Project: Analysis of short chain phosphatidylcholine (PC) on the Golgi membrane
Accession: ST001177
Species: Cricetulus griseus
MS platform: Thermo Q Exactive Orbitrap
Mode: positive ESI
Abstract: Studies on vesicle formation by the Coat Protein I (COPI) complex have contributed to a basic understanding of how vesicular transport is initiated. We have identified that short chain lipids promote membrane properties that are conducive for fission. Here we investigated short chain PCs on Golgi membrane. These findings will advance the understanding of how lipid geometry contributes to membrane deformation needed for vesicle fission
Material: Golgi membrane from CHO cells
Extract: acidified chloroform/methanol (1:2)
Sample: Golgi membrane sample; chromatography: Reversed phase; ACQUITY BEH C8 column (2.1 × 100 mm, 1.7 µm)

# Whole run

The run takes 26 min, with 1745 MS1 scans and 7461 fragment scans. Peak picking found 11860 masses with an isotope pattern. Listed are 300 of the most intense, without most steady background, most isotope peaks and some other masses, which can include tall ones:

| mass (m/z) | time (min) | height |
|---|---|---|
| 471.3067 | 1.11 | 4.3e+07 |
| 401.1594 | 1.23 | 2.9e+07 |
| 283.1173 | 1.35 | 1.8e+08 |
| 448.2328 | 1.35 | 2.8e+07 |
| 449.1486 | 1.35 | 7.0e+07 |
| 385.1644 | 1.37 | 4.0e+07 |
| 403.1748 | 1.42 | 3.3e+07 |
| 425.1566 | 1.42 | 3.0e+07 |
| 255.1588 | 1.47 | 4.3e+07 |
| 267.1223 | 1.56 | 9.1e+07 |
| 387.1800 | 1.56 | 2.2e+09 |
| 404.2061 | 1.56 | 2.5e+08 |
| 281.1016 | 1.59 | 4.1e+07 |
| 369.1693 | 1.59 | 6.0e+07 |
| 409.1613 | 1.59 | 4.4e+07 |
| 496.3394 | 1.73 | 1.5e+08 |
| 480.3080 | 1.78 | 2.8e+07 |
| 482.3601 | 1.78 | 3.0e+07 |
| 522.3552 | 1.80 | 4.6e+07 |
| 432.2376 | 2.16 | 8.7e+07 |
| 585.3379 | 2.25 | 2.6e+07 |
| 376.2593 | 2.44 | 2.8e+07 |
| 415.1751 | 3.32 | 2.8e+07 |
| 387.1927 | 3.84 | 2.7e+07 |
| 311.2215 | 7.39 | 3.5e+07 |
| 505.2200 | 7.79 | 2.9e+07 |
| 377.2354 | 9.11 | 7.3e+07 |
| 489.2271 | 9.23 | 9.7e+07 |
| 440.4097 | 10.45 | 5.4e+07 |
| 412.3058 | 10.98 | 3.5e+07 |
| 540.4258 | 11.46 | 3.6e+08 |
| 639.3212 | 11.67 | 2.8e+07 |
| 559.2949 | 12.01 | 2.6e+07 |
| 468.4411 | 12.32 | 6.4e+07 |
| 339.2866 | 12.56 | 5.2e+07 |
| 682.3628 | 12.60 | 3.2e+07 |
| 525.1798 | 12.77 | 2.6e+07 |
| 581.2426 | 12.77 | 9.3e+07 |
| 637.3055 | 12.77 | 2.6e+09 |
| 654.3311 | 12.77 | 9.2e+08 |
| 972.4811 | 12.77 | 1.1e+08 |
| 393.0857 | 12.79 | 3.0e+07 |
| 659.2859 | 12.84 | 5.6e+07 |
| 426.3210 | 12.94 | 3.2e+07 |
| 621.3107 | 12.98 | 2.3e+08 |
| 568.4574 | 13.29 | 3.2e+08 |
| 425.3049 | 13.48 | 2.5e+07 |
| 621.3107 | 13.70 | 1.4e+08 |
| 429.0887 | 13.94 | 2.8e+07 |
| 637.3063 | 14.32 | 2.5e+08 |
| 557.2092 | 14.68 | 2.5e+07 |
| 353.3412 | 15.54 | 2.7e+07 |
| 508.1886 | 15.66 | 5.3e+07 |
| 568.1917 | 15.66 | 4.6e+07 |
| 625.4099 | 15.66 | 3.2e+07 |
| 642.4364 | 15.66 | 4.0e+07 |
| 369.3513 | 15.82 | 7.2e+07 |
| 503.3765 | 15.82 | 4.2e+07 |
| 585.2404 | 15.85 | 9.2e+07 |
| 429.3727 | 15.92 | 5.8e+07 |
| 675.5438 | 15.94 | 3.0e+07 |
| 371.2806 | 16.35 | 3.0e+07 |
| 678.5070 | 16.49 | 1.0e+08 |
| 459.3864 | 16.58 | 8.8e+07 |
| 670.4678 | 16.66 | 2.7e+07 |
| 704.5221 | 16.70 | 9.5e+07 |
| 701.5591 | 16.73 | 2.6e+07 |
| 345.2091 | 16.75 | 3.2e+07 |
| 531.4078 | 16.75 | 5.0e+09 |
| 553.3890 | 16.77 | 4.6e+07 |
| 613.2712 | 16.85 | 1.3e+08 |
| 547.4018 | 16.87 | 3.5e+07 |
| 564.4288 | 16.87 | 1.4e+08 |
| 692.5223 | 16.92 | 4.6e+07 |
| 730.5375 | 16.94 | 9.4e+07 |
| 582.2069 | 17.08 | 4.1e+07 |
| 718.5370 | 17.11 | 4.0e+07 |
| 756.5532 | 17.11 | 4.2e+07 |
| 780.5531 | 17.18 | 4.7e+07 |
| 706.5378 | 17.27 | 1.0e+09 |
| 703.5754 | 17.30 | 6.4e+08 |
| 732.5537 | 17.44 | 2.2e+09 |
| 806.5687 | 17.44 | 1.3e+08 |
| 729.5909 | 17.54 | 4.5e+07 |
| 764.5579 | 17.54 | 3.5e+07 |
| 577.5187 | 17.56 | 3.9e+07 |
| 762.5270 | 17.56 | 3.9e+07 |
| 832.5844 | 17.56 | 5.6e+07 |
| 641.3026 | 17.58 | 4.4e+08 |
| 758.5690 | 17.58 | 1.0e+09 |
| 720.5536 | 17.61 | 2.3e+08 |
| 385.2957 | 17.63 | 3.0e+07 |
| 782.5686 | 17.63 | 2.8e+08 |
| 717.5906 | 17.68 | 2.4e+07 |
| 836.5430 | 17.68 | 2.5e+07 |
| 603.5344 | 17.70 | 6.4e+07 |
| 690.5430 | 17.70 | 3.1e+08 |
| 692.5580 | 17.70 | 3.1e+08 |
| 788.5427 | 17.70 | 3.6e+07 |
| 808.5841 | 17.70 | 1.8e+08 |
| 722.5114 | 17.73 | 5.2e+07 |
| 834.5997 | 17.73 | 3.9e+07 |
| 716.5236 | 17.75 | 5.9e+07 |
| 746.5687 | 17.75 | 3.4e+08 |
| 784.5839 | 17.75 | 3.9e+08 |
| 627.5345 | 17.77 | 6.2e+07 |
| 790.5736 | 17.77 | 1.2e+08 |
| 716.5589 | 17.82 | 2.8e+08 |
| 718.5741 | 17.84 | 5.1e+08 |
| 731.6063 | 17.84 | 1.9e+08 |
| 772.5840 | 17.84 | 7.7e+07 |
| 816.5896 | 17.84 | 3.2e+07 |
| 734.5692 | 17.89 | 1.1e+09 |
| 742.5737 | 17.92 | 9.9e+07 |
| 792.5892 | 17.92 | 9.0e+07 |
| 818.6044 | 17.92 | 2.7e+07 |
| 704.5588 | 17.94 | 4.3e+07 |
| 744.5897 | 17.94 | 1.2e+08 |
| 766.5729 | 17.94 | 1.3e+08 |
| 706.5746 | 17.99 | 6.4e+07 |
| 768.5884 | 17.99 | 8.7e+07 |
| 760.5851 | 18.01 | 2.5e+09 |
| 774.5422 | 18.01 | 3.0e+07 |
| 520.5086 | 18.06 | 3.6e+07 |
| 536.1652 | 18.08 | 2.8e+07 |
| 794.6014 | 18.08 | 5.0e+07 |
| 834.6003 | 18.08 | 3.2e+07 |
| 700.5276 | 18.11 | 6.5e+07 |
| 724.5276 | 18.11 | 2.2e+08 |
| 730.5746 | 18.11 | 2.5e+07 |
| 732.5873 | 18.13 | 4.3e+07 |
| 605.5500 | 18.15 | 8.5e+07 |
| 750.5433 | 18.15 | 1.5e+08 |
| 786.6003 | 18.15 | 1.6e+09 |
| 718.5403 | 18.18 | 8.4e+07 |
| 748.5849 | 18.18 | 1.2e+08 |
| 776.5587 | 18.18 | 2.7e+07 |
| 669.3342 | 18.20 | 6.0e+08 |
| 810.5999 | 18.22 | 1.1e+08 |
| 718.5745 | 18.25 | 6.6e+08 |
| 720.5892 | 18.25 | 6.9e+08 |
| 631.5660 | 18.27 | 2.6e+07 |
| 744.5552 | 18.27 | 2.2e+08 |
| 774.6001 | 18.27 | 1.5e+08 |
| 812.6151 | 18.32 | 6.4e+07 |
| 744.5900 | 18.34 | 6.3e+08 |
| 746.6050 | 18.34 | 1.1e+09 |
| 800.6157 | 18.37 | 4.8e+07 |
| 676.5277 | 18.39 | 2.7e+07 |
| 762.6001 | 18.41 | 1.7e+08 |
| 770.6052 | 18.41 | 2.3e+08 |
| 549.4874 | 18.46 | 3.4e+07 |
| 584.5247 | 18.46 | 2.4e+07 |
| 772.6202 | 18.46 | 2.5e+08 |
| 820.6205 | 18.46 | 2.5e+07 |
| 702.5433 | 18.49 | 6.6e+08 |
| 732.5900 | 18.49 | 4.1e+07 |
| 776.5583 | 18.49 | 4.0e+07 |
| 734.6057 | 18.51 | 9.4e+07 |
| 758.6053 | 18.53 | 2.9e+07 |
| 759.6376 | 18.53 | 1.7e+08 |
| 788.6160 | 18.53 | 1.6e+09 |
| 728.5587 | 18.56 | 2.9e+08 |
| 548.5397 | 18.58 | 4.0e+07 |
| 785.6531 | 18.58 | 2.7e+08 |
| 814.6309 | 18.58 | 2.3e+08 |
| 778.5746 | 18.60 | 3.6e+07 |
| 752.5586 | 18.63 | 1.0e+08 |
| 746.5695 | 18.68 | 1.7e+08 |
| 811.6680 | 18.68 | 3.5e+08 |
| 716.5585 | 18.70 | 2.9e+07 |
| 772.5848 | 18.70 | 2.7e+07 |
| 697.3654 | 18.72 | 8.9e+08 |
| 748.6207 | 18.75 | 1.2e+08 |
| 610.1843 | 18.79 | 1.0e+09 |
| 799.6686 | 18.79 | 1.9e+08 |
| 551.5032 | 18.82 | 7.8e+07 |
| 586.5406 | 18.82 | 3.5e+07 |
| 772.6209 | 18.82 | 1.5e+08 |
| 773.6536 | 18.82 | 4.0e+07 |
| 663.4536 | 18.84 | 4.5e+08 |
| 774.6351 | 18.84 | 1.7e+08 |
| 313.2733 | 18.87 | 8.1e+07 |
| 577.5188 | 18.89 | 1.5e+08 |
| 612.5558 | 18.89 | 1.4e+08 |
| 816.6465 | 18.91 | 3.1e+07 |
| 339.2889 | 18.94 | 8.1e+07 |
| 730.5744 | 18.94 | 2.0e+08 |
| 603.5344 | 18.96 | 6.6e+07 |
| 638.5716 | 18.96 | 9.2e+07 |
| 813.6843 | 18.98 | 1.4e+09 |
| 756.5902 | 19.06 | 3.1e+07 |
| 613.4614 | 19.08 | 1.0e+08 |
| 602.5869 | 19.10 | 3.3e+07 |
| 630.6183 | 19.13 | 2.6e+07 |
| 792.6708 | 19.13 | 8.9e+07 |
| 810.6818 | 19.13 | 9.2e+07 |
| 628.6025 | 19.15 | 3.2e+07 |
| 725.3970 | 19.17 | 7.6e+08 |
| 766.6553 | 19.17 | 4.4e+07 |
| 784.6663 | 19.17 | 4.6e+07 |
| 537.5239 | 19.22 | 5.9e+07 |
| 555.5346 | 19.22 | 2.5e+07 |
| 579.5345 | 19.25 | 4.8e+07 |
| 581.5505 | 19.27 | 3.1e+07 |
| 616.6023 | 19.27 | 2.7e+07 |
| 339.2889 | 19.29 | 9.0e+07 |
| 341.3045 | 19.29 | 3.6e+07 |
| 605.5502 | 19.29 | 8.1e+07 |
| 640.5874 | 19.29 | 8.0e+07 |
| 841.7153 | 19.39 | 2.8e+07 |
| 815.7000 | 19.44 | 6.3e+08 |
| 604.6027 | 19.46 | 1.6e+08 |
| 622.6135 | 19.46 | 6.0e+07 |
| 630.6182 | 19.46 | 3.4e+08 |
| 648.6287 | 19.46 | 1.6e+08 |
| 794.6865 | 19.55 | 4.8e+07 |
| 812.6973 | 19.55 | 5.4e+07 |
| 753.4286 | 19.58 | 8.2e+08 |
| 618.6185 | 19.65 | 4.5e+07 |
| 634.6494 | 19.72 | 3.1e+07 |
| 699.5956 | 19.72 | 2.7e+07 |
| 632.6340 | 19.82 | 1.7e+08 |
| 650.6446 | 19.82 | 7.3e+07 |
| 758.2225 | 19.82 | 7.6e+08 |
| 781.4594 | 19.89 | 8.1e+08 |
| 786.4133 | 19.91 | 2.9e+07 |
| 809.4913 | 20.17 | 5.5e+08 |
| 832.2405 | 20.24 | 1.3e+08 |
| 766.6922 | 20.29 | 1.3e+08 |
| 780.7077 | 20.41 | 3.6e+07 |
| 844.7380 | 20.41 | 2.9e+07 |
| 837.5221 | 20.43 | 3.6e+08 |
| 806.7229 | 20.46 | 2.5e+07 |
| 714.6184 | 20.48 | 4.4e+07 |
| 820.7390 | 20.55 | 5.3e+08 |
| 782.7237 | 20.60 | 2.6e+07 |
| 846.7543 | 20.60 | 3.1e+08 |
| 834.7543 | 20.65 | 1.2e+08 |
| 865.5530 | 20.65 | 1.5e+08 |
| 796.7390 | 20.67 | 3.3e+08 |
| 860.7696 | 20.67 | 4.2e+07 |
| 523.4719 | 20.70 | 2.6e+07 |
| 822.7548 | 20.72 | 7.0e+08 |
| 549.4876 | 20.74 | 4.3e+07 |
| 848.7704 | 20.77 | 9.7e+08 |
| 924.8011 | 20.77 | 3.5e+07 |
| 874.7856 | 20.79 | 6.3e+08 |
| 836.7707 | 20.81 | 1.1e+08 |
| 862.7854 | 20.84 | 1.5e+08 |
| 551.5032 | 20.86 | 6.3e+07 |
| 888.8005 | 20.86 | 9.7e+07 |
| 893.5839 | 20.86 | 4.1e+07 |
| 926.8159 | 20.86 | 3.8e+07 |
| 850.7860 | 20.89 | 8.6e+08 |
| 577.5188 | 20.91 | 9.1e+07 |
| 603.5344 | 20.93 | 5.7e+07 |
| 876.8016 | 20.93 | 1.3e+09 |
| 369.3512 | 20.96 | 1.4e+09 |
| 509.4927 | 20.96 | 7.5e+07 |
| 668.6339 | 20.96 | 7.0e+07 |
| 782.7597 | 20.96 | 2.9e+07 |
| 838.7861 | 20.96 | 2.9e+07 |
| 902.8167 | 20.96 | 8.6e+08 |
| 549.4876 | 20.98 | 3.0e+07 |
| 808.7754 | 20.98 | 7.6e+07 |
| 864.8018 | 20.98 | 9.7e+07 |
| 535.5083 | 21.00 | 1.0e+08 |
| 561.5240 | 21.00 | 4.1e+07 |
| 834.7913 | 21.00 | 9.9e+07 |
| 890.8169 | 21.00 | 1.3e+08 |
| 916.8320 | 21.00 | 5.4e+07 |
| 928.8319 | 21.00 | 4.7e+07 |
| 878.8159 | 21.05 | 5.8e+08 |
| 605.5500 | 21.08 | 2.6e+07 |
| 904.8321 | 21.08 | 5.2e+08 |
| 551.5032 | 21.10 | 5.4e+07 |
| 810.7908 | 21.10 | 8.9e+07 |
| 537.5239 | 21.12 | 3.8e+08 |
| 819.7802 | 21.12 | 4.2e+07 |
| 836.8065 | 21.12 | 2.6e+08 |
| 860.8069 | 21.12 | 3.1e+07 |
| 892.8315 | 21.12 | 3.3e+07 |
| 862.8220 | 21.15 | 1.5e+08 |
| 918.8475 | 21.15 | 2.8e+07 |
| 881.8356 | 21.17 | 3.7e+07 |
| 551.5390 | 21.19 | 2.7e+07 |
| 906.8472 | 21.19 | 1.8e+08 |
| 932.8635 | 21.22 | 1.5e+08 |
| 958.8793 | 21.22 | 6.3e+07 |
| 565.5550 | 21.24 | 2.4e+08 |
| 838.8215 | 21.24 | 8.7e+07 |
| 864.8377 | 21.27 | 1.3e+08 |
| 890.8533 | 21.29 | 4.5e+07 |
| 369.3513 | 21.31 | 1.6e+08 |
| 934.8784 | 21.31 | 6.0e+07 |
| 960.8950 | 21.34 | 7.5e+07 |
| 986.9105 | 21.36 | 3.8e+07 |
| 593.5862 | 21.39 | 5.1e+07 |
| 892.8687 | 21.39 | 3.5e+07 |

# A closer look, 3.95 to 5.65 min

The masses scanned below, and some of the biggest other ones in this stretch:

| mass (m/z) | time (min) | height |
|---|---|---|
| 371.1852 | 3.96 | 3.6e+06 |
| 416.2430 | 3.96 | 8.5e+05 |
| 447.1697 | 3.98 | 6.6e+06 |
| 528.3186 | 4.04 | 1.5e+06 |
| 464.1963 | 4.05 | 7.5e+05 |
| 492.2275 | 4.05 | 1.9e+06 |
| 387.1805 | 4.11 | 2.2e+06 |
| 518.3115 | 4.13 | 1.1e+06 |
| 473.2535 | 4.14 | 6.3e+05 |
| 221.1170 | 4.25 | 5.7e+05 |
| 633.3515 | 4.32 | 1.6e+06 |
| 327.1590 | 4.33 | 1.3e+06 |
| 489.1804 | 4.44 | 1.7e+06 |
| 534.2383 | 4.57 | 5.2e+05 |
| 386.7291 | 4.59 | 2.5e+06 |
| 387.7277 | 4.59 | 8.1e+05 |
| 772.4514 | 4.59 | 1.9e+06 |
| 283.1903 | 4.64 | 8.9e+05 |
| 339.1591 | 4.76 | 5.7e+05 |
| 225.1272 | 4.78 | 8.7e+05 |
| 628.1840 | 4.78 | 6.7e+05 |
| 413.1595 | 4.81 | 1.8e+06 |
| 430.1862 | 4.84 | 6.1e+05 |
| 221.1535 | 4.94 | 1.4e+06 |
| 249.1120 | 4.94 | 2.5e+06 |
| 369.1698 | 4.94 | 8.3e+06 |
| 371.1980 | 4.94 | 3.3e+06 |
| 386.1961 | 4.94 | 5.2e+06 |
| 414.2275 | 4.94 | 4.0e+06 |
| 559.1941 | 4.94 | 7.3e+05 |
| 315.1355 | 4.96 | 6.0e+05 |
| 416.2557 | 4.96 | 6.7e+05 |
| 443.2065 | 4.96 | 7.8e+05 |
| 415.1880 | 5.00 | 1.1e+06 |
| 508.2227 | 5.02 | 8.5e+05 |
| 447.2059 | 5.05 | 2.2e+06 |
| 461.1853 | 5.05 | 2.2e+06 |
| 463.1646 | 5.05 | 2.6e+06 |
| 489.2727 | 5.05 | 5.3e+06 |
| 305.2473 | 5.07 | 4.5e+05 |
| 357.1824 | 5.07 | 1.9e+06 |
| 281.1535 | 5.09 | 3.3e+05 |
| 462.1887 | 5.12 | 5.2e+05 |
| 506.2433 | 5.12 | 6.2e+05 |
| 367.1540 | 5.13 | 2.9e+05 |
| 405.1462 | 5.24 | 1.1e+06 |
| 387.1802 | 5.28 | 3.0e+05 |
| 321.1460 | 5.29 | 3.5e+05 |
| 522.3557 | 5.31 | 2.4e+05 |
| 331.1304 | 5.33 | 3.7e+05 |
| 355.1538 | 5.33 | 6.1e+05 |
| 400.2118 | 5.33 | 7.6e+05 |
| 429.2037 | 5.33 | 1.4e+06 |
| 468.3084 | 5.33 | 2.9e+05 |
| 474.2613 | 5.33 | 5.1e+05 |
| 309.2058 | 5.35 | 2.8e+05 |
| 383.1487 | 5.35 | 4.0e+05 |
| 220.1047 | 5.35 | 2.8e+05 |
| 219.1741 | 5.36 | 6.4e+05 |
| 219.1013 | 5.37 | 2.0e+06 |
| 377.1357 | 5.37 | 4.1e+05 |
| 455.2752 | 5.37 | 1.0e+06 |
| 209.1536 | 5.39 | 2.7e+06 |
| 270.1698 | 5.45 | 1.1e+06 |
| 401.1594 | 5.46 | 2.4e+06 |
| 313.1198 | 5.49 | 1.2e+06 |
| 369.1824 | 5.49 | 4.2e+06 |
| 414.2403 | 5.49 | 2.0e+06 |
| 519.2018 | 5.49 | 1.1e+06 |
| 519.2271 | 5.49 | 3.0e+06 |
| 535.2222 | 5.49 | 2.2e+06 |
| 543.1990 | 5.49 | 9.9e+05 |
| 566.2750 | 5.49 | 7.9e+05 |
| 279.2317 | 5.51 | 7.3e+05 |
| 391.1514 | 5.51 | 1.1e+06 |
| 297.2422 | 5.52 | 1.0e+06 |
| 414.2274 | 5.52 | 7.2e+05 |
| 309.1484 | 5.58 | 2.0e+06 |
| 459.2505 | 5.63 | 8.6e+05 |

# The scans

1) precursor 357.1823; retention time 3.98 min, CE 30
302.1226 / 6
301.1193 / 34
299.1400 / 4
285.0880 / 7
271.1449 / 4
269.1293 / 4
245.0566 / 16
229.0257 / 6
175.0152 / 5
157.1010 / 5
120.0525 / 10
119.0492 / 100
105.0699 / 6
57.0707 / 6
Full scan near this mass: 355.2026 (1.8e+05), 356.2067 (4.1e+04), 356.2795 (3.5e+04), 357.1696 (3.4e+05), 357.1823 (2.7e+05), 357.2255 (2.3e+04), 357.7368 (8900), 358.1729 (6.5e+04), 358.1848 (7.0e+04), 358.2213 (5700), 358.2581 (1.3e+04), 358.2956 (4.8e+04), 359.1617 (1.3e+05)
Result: Precursor loses C4H8 to 301.1193. Low-mass fragments fit 105.0699 C8H9+. No formula scored well. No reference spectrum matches. The spectrum may be mixed.

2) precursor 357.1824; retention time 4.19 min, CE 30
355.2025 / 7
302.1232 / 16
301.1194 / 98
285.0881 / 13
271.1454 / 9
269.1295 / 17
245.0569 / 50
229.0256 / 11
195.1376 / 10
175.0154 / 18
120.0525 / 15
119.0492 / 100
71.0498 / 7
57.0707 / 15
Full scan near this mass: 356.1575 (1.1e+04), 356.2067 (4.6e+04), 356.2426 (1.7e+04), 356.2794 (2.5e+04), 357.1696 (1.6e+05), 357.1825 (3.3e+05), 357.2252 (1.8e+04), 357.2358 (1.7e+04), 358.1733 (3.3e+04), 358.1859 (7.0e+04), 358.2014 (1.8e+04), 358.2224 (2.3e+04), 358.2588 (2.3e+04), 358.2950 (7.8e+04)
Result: Low-mass fragments fit 71.0498 C4H7O+. Tentative formulas, best first: C23H26NaO2+ 0.09. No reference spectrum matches.

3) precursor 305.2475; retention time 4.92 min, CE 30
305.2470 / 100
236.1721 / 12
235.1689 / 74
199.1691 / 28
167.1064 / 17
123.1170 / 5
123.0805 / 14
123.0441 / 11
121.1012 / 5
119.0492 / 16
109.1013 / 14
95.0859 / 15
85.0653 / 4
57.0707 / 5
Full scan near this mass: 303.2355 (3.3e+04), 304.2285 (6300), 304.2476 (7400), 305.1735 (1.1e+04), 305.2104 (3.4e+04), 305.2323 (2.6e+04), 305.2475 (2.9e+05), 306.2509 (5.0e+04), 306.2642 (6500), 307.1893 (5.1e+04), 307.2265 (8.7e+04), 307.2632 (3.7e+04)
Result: Composition C20H33O2+; not identified further.
Peak assignments: 305.2470 precursor; 235.1689 C15H23O2+ (loss of C5H10); 199.1691 C12H23O2+ (loss of C8H10); 167.1064 C10H15O2+ (loss of C10H18); 123.0805 C8H11O+ (loss of C12H22O); 123.0441 C7H7O2+ (loss of C13H26); 121.1012 C9H13+ (loss of C11H20O2); 119.0492 C8H7O+ (loss of C12H26O); 109.1013 C8H13+ (loss of C12H20O2); 95.0859 C7H11+; 85.0653 C5H9O+; 57.0707 C4H9+

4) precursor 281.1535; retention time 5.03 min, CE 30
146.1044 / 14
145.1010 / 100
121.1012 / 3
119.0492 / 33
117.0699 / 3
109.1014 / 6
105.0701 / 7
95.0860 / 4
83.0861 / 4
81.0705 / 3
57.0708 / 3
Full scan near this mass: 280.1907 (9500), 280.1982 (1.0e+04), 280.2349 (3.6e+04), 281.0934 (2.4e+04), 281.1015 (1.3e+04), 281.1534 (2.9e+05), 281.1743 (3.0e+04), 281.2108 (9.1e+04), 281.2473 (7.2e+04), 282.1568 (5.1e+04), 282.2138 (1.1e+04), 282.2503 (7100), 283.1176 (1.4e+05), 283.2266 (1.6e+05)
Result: Best ion formula, uncertain: C19H21O2+.
Peak assignments: 145.1010 C11H13+ (loss of C8H8O2); 119.0492 C8H7O+ (loss of C11H14O); 109.1014 C8H13+ (loss of C11H8O2); 105.0701 C8H9+ (loss of C11H12O2); 95.0860 C7H11+ (loss of C12H10O2)

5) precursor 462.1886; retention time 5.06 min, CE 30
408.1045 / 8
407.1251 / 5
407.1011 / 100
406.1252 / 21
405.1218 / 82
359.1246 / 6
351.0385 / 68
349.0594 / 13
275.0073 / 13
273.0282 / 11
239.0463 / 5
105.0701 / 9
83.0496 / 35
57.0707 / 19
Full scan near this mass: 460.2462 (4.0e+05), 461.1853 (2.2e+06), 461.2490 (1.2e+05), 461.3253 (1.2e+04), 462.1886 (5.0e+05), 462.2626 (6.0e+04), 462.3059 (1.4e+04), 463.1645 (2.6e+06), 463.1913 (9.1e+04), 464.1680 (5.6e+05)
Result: Low-mass fragments fit 105.0701 C8H9+, 83.0496 C5H7O+. No formula scored well. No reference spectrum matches.

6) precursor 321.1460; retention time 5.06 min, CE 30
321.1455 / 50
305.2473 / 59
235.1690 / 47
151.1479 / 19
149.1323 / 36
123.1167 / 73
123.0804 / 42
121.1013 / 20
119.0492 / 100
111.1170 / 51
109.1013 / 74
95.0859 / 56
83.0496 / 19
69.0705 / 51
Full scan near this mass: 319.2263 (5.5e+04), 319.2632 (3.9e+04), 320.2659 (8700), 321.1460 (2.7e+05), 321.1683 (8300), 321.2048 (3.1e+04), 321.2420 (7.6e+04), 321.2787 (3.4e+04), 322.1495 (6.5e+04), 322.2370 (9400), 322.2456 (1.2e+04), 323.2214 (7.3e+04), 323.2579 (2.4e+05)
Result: Low-mass fragments fit 151.1479 C11H19+, 149.1323 C11H17+, 123.0804 C8H11O+, 121.1013 C9H13+, 111.1170 C8H15+, 109.1013 C8H13+, 95.0859 C7H11+, 83.0496 C5H7O+, 69.0705 C5H9+. Tentative formulas, best first: C14H26O6P+ 0.36. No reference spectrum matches.

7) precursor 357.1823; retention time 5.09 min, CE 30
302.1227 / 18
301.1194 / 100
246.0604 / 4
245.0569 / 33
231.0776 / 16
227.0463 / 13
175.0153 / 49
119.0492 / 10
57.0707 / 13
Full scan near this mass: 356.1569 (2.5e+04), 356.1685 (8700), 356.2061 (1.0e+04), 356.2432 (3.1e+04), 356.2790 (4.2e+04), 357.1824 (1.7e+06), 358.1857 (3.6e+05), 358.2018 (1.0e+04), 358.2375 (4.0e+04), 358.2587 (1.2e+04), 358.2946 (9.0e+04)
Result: Precursor loses C4H8 to 301.1194. Tentative formulas, best first: C18H30O5P+ 0.73; C23H26NaO2+ 0.10. If right, neutral C18H29O5P, [M+H]+. Assuming C18H30O5P+: assigned product ions: 301.1194 C14H22O5P+, 245.0569 C10H14O5P+, 231.0776 C10H16O4P+, 227.0463 C10H12O4P+, 175.0153 C6H8O4P+, 119.0492 C8H7O+, 57.0707 C4H9+. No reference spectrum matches.

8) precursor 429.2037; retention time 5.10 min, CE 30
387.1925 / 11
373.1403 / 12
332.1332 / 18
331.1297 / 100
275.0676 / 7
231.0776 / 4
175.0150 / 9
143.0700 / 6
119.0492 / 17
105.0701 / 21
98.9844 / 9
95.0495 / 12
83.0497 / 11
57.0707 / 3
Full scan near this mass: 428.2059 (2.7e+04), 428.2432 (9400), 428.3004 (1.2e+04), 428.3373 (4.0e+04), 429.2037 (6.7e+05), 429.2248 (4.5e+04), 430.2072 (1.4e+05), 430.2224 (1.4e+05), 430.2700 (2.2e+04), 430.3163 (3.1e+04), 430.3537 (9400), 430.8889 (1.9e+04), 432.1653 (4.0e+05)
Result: Low-mass fragments fit 105.0701 C8H9+, 95.0495 C6H7O+, 83.0497 C5H7O+. No formula scored well. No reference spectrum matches.

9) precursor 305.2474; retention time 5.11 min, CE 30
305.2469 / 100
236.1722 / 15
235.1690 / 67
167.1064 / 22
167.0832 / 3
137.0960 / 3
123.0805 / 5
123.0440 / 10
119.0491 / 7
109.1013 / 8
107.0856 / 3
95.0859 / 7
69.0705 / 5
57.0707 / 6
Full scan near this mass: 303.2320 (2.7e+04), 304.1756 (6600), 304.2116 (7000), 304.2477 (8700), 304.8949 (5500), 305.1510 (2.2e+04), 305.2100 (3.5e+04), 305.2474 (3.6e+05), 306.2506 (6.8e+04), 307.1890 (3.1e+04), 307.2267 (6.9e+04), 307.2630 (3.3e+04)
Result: Ion C20H33O2+, likely [M+H]+ of C20H32O2; structure open.
Peak assignments: 305.2469 precursor; 235.1690 C15H23O2+ (loss of C5H10); 167.1064 C10H15O2+ (loss of C10H18); 123.0805 C8H11O+ (loss of C12H22O); 123.0440 C7H7O2+ (loss of C13H26); 119.0491 C8H7O+ (loss of C12H26O); 109.1013 C8H13+ (loss of C12H20O2); 95.0859 C7H11+; 69.0705 C5H9+; 57.0707 C4H9+

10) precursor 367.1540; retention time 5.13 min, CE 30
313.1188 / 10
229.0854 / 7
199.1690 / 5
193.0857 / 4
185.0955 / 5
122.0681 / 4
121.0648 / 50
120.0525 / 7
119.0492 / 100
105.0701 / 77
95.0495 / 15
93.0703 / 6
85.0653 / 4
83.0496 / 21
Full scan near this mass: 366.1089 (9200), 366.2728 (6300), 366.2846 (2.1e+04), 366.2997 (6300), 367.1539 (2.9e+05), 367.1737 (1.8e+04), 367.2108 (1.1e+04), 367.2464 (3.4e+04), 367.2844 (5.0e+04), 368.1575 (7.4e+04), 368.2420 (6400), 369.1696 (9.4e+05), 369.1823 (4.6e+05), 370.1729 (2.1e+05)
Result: Best ion formula, uncertain: C22H23O5+.
Peak assignments: 229.0854 C14H13O3+ (loss of C8H10O2); 185.0955 C13H13O+ (loss of C9H10O4); 121.0648 C8H9O+; 119.0492 C8H7O+; 105.0701 C8H9+; 95.0495 C6H7O+; 93.0703 C7H9+; 83.0496 C5H7O+

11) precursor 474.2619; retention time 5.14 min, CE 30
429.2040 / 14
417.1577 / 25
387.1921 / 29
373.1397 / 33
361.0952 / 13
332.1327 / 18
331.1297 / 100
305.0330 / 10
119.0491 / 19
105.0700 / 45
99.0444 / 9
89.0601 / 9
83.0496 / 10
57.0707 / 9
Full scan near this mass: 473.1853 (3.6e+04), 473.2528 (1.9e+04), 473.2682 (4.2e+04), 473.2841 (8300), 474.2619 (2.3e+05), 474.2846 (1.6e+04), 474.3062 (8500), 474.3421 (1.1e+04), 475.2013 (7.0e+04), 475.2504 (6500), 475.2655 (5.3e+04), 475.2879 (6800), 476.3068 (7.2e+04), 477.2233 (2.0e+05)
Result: Precursor loses C2H7N to 429.2040. Low-mass fragments fit 105.0700 C8H9+, 99.0444 C5H7O2+, 89.0601 C4H9O2+, 83.0496 C5H7O+. No formula scored well. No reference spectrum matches.

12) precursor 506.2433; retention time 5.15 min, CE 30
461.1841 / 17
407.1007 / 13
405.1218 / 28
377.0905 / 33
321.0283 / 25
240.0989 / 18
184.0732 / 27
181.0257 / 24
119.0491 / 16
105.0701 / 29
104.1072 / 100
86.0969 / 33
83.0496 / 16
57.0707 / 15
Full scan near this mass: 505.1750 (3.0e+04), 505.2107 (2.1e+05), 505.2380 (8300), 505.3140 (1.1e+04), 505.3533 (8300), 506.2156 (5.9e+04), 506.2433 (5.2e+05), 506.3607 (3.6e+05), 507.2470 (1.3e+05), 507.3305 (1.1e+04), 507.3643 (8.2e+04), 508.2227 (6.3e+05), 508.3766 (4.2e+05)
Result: Low-mass fragments fit 105.0701 C8H9+, 104.1072 C5H14NO+, 86.0969 C5H12N+, 83.0496 C5H7O+. Possible markers: 104.1072 (choline). No formula scored well. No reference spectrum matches.

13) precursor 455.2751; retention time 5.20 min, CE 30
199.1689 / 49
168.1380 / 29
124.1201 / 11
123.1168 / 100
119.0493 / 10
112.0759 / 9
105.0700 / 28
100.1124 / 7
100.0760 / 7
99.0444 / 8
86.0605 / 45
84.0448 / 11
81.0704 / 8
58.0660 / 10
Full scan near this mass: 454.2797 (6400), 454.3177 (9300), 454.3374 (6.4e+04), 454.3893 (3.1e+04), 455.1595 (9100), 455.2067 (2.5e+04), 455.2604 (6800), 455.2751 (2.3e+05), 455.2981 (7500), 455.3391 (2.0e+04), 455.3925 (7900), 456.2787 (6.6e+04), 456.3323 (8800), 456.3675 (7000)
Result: Tentative formulas, best first: C23H39N2O7+ 0.74. Assuming C23H39N2O7+: fragments: 199.1689 C12H23O2+, 168.1380 C10H18NO+, 119.0493 C8H7O+, 112.0759 C6H10NO+, 105.0700 C8H9+, 100.1124 C6H14N+, 100.0760 C5H10NO+, 99.0444 C5H7O2+, 86.0605 C4H8NO+, 84.0448 C4H6NO+, 81.0704 C6H9+, 58.0660 C3H8N+. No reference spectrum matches.

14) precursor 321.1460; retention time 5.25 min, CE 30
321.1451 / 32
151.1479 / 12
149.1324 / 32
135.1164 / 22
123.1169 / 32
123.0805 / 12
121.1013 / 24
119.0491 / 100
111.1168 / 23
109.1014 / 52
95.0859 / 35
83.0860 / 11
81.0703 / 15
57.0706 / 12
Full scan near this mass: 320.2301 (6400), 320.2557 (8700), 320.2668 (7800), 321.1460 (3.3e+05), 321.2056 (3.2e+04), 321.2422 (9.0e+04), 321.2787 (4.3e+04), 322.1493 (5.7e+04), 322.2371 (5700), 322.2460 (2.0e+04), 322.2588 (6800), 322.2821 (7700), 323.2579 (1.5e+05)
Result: Low-mass fragments fit 151.1479 C11H19+, 149.1324 C11H17+, 123.0805 C8H11O+, 121.1013 C9H13+, 111.1168 C8H15+, 109.1014 C8H13+, 95.0859 C7H11+, 83.0860 C6H11+, 81.0703 C6H9+. Tentative formulas, best first: C19H22NaO3+ 0.13. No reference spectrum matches.

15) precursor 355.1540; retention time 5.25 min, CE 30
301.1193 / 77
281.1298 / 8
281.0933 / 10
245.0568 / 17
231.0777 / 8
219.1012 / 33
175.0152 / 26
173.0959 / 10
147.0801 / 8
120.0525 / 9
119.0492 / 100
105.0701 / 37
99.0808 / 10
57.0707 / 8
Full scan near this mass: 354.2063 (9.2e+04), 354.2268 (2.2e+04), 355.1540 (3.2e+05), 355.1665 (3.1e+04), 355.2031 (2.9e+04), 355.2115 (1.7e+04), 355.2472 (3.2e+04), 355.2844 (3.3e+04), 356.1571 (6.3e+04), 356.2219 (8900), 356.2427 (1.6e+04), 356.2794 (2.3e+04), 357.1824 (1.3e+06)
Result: Low-mass fragments fit 105.0701 C8H9+, 99.0808 C6H11O+. No formula scored well. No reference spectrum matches.

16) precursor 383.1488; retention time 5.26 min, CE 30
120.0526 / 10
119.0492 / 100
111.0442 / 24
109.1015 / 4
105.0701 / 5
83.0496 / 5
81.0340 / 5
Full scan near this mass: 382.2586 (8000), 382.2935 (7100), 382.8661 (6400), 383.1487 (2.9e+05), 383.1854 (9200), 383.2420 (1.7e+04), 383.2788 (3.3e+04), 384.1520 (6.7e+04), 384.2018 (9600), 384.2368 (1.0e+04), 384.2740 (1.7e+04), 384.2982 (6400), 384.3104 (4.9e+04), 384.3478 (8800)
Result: Ion C22H23O6+, likely [M+H]+ of C22H22O6; structure open.
Candidates, with the chance of each: Cc1ccc(C(=O)OC2COC3C(OC(=O)c4ccc(C)cc4)COC23)cc1 as [M+H]+ 0.24; Cc1ccc(C(=O)OC2OC3COC(c4ccc(C)cc4)OC3C(O)C2O)cc1 as [M+H-H2O]+ 0.04; Cc1ccccc1C(=O)OC1COC2C(OC(=O)c3ccccc3C)COC12 as [M+H]+ 0.04; Cc1ccc(C(=O)OC2COC3C2OC2OC(c4ccc(C)cc4)OC23)cc1 as [M+H]+ (in silico) 0.03; none of these 0.65
Peak assignments: 119.0492 C8H7O+; 111.0442 C6H7O2+; 105.0701 C8H9+; 83.0496 C5H7O+; 81.0340 C5H5O+

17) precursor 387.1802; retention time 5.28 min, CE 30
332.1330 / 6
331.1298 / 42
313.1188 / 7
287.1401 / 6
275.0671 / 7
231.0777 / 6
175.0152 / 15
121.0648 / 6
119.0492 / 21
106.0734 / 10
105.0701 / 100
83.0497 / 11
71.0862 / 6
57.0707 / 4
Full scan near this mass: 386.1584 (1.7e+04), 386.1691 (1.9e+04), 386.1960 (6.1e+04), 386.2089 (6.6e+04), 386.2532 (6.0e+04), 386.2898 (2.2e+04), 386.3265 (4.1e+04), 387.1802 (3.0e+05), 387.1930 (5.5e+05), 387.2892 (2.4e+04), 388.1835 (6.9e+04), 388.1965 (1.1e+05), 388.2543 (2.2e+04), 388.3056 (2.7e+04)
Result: Tentatively Cc1ccc(C2OC3COC(c4ccc(C)cc4)OC3C(C(O)CO)O2)cc1 or a related isomer (C22H26O6, [M+H]+). The spectrum may be mixed.
Candidates for C22H26O6 [M+H]+, with the chance of each: Cc1ccc(C2OC3COC(c4ccc(C)cc4)OC3C(C(O)CO)O2)cc1 0.25; Cc1cccc(C2OC3COC(c4cccc(C)c4)OC3C(C(O)CO)O2)c1 0.05; Cc1ccccc1C1OC2COC(c3ccccc3C)OC2C(C(O)CO)O1 0.05; Cc1ccc(C2OCC(C(O)C(O)C3COC(c4ccc(C)cc4)O3)O2)cc1 0.05; Cc1ccc(C2OCC(C3OC(c4ccc(C)cc4)OC3C(O)CO)O2)cc1 0.04; none of these 0.56
Peak assignments: 121.0648 C8H9O+; 119.0492 C8H7O+; 105.0701 C8H9+; 83.0497 C5H7O+; 71.0862 C5H11+

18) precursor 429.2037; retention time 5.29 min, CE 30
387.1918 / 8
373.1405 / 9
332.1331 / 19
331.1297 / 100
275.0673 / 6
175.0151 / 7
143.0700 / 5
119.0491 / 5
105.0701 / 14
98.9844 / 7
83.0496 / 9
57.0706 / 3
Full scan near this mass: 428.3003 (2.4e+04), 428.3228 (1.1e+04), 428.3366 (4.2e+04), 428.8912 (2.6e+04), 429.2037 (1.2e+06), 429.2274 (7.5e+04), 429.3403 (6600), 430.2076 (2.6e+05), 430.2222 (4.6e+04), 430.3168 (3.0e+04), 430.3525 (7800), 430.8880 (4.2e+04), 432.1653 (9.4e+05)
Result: Low-mass fragments fit 105.0701 C8H9+, 83.0496 C5H7O+. No formula scored well. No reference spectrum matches.

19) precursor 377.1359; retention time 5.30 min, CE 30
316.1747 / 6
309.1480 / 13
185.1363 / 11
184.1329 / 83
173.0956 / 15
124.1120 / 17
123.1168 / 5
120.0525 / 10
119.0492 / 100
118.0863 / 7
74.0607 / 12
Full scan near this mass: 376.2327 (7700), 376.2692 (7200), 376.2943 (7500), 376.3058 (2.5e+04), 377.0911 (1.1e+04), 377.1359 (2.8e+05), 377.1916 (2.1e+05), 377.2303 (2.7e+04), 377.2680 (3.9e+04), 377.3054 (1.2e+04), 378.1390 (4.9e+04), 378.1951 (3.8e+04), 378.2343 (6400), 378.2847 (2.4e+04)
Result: Best ion formula, uncertain: C21H22NaO5+. This ion alone may not settle the call. Some main peaks are unassigned, so the spectrum may be mixed. The spectrum may be mixed.

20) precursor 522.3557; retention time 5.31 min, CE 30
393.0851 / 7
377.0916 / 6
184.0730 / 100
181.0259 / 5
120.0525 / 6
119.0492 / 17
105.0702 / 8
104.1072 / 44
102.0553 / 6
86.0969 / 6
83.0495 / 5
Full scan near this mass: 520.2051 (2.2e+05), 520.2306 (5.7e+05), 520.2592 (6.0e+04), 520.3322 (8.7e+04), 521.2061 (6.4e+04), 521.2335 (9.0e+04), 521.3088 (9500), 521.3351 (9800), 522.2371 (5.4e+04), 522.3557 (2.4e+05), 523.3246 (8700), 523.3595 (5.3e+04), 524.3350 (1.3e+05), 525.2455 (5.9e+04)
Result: [M+H]+ of LPC 18:1, C26H52NO7P (rule-based lipid annotation).
Peak assignments: 184.0730 C5H15NO4P+; 181.0259 C5H10O5P+; 119.0492 C8H7O+; 105.0702 C8H9+; 104.1072 C5H14NO+; 102.0553 C4H8NO2+; 86.0969 C5H12N+; 83.0495 C5H7O+

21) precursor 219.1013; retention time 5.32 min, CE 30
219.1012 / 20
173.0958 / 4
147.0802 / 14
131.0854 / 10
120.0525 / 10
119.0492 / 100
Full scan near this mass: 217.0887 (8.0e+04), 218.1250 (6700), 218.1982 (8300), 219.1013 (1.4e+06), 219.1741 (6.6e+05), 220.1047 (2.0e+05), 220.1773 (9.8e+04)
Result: Composition C13H15O3+; not identified further.
Peak assignments: 219.1012 precursor; 173.0958 C12H13O+ (loss of CH2O2); 147.0802 C10H11O+ (loss of C3H4O2); 131.0854 C10H11+ (loss of C3H4O3); 119.0492 C8H7O+ (loss of C5H8O2)

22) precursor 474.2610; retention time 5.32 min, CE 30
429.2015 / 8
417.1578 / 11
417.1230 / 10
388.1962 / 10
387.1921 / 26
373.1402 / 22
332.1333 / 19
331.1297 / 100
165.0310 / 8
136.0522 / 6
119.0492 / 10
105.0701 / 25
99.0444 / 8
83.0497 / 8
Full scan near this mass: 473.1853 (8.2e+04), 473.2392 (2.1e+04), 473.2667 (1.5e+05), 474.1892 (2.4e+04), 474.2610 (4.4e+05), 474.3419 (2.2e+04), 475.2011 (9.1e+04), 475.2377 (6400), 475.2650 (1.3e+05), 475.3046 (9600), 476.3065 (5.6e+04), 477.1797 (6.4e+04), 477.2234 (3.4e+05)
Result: Low-mass fragments fit 105.0701 C8H9+, 99.0444 C5H7O2+, 83.0497 C5H7O+. No formula scored well. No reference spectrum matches.

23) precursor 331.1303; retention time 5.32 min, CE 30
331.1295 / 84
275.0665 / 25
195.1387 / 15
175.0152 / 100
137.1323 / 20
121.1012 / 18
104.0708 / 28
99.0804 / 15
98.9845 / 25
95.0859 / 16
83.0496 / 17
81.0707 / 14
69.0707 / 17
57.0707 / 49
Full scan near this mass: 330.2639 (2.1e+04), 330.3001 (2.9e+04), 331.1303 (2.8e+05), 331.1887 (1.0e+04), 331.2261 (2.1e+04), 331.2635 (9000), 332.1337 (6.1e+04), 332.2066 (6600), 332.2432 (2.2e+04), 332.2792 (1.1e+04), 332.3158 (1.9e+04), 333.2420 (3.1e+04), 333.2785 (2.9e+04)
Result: Best ion formula, uncertain: C20H20NaO3+. This ion alone may not settle the call.
Peak assignments: 331.1295 precursor; 121.1012 C9H13+; 99.0804 C6H11O+; 95.0859 C7H11+; 83.0496 C5H7O+; 81.0707 C6H9+; 69.0707 C5H9+; 57.0707 C4H9+

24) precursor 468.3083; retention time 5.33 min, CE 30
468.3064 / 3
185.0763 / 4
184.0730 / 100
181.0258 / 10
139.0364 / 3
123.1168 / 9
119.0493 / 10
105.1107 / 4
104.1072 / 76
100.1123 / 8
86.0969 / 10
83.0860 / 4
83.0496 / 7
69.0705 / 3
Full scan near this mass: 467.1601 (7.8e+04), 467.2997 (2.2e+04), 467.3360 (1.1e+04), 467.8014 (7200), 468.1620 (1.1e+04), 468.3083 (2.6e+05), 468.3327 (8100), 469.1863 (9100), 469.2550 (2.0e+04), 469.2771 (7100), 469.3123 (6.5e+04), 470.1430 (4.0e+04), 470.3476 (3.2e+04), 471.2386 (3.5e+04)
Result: [M+H]+ of LPC 14:0, C22H46NO7P (rule-based lipid annotation).
Peak assignments: 468.3064 precursor; 184.0730 C5H15NO4P+; 181.0258 C5H10O5P+; 119.0493 C8H7O+; 104.1072 C5H14NO+; 100.1123 C6H14N+; 86.0969 C5H12N+; 83.0496 C5H7O+

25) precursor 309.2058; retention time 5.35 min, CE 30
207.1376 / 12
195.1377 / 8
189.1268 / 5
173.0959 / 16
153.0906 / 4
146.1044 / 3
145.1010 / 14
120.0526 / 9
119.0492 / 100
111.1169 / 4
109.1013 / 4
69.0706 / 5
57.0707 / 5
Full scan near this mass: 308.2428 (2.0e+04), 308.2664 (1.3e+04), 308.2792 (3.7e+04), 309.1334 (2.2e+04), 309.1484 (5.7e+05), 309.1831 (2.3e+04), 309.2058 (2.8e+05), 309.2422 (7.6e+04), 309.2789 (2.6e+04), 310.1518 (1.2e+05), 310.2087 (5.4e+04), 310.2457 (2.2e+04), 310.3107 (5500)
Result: Best ion formula, uncertain: C18H29O4+. The call may need more than this one scan. The spectrum may be mixed.
Peak assignments: 207.1376 C13H19O2+ (loss of C5H10O2); 195.1377 C12H19O2+ (loss of C6H10O2); 189.1268 C13H17O+ (loss of C5H12O3); 153.0906 C9H13O2+ (loss of C9H16O2); 145.1010 C11H13+ (loss of C7H16O4); 119.0492 C8H7O+ (loss of C10H22O3); 109.1013 C8H13+; 69.0706 C5H9+; 57.0707 C4H9+

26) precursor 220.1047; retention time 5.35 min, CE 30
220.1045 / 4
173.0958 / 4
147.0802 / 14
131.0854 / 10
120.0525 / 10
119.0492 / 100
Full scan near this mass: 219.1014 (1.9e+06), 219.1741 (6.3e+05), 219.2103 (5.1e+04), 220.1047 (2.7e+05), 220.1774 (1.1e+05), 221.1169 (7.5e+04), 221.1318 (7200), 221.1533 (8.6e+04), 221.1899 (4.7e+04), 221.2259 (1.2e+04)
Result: Composition C13H15O3+; not identified further. The selected precursor is its M+1 isotope peak.

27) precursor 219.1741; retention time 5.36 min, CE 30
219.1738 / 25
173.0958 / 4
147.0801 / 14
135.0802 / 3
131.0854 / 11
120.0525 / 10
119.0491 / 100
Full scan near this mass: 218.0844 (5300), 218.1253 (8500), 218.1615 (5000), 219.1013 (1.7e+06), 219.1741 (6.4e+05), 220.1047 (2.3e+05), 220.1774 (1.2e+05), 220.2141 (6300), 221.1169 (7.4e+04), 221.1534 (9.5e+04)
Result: Ion C15H23O+, likely [M+H]+ of C15H22O; structure open.
Peak assignments: 219.1738 precursor; 147.0801 C10H11O+ (loss of C5H12); 131.0854 C10H11+ (loss of C5H12O); 119.0491 C8H7O+ (loss of C7H16)

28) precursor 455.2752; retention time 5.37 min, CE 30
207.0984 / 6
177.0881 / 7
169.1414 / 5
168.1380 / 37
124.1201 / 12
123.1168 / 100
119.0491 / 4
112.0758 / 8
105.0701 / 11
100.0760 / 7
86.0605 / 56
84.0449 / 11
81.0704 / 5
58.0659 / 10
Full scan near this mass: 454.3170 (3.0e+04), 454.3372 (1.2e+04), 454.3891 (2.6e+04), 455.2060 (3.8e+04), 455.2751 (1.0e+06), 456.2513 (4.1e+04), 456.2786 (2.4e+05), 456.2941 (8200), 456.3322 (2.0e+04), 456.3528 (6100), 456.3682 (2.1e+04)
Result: Tentative formulas, best first: C23H39N2O7+ 0.70. If right, neutral C23H38N2O7, [M+H]+. Assuming C23H39N2O7+: fragment formulas: 207.0984 C7H15N2O5+, 177.0881 C6H13N2O4+, 168.1380 C10H18NO+, 119.0491 C8H7O+, 112.0758 C6H10NO+, 105.0701 C8H9+, 100.0760 C5H10NO+, 86.0605 C4H8NO+, 84.0449 C4H6NO+, 81.0704 C6H9+, 58.0659 C3H8N+. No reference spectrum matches.

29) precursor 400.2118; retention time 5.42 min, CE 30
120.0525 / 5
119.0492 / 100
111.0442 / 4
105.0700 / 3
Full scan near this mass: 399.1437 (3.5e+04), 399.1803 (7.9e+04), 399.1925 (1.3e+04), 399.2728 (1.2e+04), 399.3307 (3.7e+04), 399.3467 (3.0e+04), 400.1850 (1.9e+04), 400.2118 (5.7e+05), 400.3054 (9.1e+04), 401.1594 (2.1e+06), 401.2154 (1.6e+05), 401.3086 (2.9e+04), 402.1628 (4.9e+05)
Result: Best ion formula, uncertain: C23H30NO5+.
Peak assignments: 119.0492 C8H7O+

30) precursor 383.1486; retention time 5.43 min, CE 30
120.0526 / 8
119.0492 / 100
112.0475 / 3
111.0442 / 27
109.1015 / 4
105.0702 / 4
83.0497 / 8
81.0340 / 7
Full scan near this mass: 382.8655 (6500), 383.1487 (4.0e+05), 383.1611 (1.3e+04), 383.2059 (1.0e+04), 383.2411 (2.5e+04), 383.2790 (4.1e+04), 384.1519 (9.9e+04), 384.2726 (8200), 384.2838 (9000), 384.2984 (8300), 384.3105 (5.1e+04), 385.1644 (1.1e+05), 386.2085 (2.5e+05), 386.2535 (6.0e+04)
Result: Ion C22H23O6+, likely [M+H]+ of C22H22O6; structure open.
Candidates, with the chance of each: Cc1ccc(C(=O)OC2COC3C(OC(=O)c4ccc(C)cc4)COC23)cc1 as [M+H]+ 0.24; Cc1ccc(C(=O)OC2OC3COC(c4ccc(C)cc4)OC3C(O)C2O)cc1 as [M+H-H2O]+ 0.04; Cc1ccccc1C(=O)OC1COC2C(OC(=O)c3ccccc3C)COC12 as [M+H]+ 0.04; Cc1ccc(C(=O)OC2COC3C2OC2OC(c4ccc(C)cc4)OC23)cc1 as [M+H]+ (in silico) 0.03; none of these 0.65
Peak assignments: 119.0492 C8H7O+; 111.0442 C6H7O2+; 105.0702 C8H9+; 83.0497 C5H7O+; 81.0340 C5H5O+

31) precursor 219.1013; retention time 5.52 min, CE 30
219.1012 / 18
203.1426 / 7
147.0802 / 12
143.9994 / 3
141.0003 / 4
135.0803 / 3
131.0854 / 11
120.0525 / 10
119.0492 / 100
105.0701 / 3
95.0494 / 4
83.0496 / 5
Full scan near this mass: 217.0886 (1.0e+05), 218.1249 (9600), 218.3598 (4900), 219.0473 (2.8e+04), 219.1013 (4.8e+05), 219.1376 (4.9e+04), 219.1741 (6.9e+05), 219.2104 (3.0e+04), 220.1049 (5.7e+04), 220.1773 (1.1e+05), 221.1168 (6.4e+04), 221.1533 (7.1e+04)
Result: Composition C13H15O3+; not identified further.
Peak assignments: 219.1012 precursor; 147.0802 C10H11O+ (loss of C3H4O2); 131.0854 C10H11+ (loss of C3H4O3); 119.0492 C8H7O+ (loss of C5H8O2); 83.0496 C5H7O+ (loss of C8H8O2)

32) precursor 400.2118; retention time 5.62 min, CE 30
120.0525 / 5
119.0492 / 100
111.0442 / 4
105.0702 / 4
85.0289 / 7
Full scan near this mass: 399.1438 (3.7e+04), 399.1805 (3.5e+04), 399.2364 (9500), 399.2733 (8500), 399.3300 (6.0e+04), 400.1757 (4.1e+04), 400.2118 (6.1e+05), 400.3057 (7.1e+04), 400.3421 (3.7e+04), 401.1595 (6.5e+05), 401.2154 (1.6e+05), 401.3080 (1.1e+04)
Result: Best ion formula, uncertain: C23H30NO5+.
Peak assignments: 119.0492 C8H7O+; 85.0289 C4H5O2+

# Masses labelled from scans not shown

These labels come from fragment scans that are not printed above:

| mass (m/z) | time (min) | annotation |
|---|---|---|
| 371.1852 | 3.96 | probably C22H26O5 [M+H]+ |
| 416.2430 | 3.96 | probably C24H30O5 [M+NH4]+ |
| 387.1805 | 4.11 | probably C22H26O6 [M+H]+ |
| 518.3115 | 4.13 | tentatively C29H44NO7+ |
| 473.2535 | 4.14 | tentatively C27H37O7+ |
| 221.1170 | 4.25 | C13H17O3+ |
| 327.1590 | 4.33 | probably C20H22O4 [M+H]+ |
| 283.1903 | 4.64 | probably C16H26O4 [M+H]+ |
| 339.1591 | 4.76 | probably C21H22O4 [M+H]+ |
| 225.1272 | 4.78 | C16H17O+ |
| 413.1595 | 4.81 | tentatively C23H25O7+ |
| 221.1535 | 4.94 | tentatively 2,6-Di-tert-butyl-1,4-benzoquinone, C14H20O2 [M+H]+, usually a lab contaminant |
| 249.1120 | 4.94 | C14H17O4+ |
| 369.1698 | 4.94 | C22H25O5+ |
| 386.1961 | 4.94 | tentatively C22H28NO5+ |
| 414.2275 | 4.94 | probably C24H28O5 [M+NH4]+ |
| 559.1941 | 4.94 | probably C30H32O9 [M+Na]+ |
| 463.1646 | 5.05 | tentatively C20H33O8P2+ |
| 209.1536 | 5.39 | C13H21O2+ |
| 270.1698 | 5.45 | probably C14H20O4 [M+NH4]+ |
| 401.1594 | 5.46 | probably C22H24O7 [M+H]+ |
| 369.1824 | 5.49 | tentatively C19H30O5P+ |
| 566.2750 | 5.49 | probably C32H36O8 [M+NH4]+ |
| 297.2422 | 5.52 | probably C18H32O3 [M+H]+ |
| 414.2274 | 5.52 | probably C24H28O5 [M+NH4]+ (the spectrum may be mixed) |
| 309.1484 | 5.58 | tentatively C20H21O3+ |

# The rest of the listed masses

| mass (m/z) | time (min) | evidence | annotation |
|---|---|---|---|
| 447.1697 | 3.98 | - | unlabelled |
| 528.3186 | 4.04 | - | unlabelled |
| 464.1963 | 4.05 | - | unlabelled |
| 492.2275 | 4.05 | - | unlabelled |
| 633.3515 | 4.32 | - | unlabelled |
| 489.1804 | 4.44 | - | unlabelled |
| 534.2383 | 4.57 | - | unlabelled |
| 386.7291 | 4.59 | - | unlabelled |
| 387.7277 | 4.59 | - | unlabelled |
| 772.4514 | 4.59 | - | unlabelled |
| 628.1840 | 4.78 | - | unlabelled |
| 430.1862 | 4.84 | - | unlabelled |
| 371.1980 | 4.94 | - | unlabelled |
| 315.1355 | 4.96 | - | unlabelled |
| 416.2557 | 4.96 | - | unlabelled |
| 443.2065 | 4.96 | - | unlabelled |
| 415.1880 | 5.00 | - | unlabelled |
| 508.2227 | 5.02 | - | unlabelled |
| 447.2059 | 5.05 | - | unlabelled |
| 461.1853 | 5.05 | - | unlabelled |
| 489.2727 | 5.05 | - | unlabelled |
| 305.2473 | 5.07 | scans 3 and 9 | probably C20H32O2 [M+H]+ |
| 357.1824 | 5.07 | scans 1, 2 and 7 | unlabelled |
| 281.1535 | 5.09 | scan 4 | tentatively C19H21O2+ |
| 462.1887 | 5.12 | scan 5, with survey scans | probably an isotope peak of 461.1853 |
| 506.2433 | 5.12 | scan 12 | unlabelled |
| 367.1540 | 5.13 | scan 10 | tentatively C22H23O5+ |
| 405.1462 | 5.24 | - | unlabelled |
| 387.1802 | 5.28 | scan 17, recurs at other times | tentatively Cc1ccc(C2OC3COC(c4ccc(C)cc4)OC3C(C(O)CO)O2)cc1 or an isomer, C22H26O6 [M+H]+ (the spectrum may be mixed) (perhaps background, or a peak's tail) |
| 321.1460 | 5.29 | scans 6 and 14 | unlabelled |
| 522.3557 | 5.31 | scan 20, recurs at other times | LPC 18:1, C26H52NO7P [M+H]+ (perhaps background, or a peak's tail) |
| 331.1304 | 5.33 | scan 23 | tentatively C20H20NaO3+ |
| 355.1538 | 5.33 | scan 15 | unlabelled |
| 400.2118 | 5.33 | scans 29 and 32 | tentatively C23H30NO5+ |
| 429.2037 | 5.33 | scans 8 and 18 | unlabelled |
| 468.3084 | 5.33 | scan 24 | LPC 14:0, C22H46NO7P [M+H]+ |
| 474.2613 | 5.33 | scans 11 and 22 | unlabelled |
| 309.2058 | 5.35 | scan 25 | tentatively C18H29O4+ (the spectrum may be mixed) |
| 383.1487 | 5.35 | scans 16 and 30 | probably C22H22O6 [M+H]+ |
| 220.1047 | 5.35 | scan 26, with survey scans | probably an isotope peak of 219.1013 |
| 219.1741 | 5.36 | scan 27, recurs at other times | probably C15H22O [M+H]+ (perhaps background, or a peak's tail) |
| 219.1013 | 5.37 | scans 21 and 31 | C13H15O3+ |
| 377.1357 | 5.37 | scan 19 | tentatively C21H22NaO5+ (the spectrum may be mixed) |
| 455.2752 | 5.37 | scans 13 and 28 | unlabelled |
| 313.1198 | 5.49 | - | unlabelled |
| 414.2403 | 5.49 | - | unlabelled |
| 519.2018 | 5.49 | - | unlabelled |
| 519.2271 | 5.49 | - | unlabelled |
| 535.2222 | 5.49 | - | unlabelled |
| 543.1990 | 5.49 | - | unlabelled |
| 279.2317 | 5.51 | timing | probably [M+H-H2O]+ of the molecule that gives 297.2422 (C18H32O3) |
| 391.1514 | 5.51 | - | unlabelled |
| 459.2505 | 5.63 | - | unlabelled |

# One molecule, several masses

- At 5.52 min, 2 masses probably come from one molecule, C18H32O3: 297.2422 [M+H]+ and 279.2317 [M+H-H2O]+.